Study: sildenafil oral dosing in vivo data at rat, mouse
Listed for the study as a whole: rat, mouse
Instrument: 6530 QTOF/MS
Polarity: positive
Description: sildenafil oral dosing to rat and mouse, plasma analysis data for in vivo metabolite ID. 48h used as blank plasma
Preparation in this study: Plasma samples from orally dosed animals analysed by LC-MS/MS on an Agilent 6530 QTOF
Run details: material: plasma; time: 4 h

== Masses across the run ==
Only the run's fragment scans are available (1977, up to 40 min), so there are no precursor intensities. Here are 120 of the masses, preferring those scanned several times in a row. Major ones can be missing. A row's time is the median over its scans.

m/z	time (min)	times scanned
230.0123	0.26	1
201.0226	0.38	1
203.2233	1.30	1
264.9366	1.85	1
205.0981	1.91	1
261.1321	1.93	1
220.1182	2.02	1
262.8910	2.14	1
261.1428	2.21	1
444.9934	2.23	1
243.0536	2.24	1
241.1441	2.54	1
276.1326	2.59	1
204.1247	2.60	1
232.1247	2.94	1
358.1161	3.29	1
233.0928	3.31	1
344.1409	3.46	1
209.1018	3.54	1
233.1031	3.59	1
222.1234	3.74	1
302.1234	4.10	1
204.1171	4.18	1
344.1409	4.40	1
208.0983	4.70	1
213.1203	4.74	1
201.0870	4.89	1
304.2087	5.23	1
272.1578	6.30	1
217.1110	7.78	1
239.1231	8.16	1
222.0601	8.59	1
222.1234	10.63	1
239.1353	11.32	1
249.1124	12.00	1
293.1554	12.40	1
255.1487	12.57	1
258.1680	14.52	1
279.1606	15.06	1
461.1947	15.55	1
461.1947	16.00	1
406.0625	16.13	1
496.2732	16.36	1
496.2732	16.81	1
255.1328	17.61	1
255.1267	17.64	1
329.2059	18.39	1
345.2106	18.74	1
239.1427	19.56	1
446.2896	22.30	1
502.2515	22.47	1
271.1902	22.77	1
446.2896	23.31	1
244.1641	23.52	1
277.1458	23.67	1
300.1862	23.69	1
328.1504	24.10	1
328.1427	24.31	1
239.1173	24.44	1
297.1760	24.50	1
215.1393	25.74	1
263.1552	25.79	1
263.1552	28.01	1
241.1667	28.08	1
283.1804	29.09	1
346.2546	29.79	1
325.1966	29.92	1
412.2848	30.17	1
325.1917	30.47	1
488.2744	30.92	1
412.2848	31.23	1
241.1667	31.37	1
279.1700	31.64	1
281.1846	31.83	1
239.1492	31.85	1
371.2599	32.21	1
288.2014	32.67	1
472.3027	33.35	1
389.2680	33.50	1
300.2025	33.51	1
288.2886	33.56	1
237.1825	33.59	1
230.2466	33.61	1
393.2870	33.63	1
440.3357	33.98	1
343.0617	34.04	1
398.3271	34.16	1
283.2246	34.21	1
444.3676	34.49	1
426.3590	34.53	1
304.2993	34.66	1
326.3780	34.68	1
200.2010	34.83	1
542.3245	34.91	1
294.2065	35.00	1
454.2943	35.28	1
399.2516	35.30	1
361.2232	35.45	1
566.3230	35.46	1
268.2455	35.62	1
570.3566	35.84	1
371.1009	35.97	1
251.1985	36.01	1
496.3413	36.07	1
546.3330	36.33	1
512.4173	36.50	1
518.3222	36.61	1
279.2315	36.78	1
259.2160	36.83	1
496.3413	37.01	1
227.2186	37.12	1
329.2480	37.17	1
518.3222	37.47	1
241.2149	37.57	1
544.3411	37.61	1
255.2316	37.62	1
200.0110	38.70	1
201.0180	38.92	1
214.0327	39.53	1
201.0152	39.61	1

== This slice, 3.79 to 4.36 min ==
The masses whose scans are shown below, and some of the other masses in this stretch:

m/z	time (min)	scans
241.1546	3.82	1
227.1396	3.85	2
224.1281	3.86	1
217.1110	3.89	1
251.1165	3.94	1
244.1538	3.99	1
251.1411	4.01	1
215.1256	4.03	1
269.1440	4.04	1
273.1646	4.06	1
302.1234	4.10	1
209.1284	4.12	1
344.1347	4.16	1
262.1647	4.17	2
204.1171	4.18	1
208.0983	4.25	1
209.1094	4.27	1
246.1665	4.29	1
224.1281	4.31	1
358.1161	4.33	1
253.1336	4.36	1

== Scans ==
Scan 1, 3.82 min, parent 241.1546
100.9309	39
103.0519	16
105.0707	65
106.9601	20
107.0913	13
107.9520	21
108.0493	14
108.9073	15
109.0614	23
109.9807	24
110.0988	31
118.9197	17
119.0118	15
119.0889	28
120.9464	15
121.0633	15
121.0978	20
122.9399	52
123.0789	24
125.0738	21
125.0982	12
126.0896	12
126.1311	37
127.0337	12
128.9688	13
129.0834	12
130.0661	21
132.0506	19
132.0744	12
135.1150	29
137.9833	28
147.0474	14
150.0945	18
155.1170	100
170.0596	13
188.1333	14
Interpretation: Ion formula probably C12H21N2O3+. Much of the strong signal is not assigned to this ion.

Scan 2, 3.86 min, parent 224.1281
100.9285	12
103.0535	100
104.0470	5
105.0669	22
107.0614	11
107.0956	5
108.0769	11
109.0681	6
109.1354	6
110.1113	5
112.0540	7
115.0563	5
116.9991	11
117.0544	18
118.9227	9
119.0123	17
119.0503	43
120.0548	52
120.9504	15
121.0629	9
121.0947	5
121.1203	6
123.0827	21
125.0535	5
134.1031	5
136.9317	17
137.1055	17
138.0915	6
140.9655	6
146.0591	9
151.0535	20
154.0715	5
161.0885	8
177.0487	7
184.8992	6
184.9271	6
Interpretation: Composition C12H18NO3+; not identified further.

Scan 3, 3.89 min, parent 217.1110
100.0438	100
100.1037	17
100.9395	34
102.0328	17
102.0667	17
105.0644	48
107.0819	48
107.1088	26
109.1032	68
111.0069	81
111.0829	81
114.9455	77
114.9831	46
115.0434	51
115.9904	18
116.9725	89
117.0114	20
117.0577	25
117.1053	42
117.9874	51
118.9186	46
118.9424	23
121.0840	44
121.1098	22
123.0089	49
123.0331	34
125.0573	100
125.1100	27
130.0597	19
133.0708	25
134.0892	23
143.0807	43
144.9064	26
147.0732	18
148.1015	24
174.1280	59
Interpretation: No formula scored well. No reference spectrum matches.

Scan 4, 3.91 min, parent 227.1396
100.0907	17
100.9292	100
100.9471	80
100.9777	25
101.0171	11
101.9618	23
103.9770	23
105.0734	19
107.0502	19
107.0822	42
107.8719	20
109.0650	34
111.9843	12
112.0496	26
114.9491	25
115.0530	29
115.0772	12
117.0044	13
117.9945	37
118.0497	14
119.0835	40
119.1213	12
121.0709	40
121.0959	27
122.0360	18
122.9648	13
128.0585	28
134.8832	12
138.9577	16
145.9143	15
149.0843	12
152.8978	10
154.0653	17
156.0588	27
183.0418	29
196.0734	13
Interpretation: By mass alone: 121.0959 C4H13N2O2+, 118.0497 C4H8NO3+, 107.0502 C7H7O+. No formula scored well. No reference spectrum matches.

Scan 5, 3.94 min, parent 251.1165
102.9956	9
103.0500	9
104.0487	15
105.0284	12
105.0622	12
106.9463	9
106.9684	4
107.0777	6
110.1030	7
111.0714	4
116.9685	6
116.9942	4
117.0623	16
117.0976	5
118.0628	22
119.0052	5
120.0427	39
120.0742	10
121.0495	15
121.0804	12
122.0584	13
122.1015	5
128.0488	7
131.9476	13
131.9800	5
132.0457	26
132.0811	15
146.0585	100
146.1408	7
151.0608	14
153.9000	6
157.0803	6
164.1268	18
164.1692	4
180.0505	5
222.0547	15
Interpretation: By mass alone: 132.0811 C9H10N+. No formula scored well. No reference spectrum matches.

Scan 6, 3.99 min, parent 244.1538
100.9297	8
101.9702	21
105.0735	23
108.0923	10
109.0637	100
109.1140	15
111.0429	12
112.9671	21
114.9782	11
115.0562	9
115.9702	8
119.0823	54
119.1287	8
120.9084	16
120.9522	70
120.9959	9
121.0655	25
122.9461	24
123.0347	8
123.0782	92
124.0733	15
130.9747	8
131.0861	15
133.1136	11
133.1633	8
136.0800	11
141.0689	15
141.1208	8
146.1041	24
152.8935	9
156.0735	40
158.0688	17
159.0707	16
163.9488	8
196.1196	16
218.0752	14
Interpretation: Ion formula probably C12H22NO4+. Much of the strong signal is not assigned to this ion.

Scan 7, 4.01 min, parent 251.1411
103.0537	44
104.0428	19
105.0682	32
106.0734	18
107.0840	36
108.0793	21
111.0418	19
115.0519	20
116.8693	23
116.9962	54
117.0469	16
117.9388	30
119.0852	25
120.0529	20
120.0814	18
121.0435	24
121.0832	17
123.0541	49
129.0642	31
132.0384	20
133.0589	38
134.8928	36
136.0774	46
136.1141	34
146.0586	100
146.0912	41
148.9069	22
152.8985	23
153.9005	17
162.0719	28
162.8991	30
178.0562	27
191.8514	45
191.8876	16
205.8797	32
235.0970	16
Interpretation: Ion formula probably C13H19N2O3+. This spectrum alone may not be enough to confirm it. Much of the strong signal is not assigned to this ion.

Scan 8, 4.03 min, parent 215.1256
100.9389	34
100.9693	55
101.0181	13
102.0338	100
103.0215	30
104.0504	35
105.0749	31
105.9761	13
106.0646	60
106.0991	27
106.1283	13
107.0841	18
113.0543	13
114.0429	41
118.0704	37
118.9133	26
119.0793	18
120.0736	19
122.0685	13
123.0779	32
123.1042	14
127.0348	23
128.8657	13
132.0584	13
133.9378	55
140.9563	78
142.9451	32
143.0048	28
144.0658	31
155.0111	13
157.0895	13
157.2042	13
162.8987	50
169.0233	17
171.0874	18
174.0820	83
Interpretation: By mass alone: 144.0658 C6H10NO3+. No formula scored well. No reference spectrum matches.

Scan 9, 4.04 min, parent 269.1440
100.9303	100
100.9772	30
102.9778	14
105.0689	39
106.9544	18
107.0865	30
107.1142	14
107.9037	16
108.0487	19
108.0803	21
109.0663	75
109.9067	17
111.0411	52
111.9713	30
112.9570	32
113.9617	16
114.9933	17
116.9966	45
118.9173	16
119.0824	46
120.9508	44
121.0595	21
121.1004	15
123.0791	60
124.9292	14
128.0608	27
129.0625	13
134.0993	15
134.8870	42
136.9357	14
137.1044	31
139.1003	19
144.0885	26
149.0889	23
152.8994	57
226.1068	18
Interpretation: By mass alone: 108.0803 C7H10N+, 107.0865 C8H11+. No formula scored well. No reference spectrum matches.

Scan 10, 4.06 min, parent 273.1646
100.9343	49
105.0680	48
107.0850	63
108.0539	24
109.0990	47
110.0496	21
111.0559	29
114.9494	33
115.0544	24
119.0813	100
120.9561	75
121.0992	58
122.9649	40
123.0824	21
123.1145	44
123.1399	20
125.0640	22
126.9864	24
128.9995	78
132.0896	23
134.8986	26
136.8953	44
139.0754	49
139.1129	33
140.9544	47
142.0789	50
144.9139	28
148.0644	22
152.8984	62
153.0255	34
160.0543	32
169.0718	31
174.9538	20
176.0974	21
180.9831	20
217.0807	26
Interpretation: By mass alone: 139.1129 C9H15O+, 115.0544 C9H7+, 111.0559 C5H7N2O+. No formula scored well. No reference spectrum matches.

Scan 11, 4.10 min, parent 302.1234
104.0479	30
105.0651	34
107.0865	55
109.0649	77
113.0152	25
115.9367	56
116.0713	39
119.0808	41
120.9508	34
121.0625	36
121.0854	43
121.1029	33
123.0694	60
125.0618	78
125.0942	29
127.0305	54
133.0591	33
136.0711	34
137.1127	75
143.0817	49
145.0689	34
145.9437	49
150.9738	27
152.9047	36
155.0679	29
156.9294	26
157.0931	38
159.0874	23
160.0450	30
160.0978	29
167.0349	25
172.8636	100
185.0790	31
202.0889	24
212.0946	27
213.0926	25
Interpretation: By mass alone: 121.0854 C5H13O3+, 119.0808 C4H11N2O2+, 116.0713 C5H10NO2+, 107.0865 C8H11+, 105.0651 C3H9N2O2+. No formula scored well. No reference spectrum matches.

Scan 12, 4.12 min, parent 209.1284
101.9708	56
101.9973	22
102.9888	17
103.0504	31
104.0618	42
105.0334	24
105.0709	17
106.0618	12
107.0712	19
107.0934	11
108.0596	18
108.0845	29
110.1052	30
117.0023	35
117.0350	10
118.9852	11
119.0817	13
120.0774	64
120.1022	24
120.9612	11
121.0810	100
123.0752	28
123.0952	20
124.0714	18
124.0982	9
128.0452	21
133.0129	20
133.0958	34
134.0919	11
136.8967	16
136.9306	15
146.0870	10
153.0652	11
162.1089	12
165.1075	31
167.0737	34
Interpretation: Ion formula probably C11H17N2O2+. Much of the strong signal is not assigned to this ion.

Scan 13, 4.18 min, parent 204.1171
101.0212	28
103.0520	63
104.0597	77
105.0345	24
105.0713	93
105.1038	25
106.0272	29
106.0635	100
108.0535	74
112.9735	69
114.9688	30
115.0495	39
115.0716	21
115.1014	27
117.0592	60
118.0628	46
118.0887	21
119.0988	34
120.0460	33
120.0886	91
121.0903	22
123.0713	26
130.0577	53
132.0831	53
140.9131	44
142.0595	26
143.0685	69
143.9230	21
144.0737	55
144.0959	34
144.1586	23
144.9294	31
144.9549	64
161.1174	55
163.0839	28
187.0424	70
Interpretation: Losses from the precursor: C2H4O2 to 144.0959. No formula scored well. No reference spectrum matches.

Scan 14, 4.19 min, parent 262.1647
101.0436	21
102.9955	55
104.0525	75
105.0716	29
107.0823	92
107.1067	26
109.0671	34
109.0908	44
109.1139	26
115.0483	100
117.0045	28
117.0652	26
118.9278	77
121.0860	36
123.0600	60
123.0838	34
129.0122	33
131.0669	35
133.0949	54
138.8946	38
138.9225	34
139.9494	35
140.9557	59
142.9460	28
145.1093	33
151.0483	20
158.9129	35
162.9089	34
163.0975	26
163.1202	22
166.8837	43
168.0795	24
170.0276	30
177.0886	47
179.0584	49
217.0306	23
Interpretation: By mass alone: 121.0860 C5H13O3+. No formula scored well. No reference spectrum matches.

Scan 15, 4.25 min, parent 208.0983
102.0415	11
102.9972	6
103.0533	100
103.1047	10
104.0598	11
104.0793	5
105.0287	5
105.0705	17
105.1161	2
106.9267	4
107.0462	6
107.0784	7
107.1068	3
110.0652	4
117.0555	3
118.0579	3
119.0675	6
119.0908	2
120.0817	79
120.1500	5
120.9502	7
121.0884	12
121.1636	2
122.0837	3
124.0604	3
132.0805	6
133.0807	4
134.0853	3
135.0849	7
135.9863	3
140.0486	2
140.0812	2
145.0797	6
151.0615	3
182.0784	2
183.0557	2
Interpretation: Likely formula C11H13NO3 ([M+H]+, ion C11H14NO3+). Estimated probability 0.99. Likely class: Carboxylic acids and derivatives.
Peaks:
  103.0533 = C8H7+
  105.0705 = C8H9+
  120.0817 = C8H10N+
  121.0884 = C8H11N+•
  132.0805 = C9H10N+
Chance of each structure for C11H13NO3 [M+H]+:
  0.10 N-acetylphenylalanine, CC(=O)NC(Cc1ccccc1)C(=O)O
  0.90 none of these

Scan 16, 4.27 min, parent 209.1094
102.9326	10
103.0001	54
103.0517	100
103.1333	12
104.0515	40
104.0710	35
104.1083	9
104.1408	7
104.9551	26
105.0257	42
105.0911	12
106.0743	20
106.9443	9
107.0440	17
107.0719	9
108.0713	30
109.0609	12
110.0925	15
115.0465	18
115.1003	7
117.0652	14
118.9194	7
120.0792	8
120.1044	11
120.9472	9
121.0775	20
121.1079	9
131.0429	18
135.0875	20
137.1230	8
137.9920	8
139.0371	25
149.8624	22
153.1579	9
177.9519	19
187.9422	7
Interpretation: No formula scored well. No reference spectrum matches.

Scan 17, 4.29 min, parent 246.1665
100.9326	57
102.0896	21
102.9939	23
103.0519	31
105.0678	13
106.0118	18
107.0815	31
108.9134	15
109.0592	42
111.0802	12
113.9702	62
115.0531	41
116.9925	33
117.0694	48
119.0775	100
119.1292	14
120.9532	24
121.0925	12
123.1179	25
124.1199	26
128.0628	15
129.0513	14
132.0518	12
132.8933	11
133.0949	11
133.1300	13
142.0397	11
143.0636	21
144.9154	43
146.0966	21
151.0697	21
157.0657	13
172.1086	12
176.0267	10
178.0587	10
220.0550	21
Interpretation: By mass alone: 123.1179 C9H15+, 119.1292 C4H15N4+. No formula scored well. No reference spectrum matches.

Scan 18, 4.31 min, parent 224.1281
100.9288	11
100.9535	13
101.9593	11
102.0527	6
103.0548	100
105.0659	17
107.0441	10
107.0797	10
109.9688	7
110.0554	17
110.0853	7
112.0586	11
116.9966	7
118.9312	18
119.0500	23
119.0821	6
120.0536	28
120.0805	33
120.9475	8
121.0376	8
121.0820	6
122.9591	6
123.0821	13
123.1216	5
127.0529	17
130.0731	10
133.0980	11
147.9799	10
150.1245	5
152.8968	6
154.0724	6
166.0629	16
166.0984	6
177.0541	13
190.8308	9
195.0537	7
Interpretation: Ion formula probably C12H18NO3+.

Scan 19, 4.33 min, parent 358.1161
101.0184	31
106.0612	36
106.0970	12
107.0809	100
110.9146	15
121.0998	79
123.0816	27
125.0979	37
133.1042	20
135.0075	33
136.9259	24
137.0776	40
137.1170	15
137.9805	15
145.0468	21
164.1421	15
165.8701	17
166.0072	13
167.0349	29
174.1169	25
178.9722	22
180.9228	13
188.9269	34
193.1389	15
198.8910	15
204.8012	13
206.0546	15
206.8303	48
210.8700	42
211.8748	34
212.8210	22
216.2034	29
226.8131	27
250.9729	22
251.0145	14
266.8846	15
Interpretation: By mass alone: 107.0809 C3H11N2O2+, 106.0970 C3H12N3O+. No formula scored well. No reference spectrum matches.

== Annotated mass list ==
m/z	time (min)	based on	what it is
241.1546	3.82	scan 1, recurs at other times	tentatively C12H21N2O3+ (the spectrum may be mixed) (perhaps background, or a peak's tail)
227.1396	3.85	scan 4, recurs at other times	unassigned (perhaps background, or a peak's tail)
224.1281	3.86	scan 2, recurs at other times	probably C12H18NO3+ (perhaps background, or a peak's tail)
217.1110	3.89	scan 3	unassigned
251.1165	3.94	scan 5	unassigned
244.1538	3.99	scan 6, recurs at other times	tentatively C12H22NO4+ (the spectrum may be mixed) (perhaps background, or a peak's tail)
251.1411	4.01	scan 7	tentatively C13H19N2O3+ (the spectrum may be mixed)
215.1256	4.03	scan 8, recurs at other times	unassigned (perhaps background, or a peak's tail)
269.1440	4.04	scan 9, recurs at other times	unassigned (perhaps background, or a peak's tail)
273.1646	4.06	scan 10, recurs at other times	unassigned (perhaps background, or a peak's tail)
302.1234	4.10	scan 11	unassigned
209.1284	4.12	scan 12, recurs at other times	tentatively C11H17N2O2+ (the spectrum may be mixed) (perhaps background, or a peak's tail)
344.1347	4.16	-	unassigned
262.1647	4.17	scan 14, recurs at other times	unassigned (perhaps background, or a peak's tail)
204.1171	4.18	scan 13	unassigned
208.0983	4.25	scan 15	probably C11H13NO3 [M+H]+
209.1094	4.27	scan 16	unassigned
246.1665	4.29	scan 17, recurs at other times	unassigned (perhaps background, or a peak's tail)
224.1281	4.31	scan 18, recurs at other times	tentatively C12H18NO3+ (perhaps background, or a peak's tail)
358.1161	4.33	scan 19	unassigned
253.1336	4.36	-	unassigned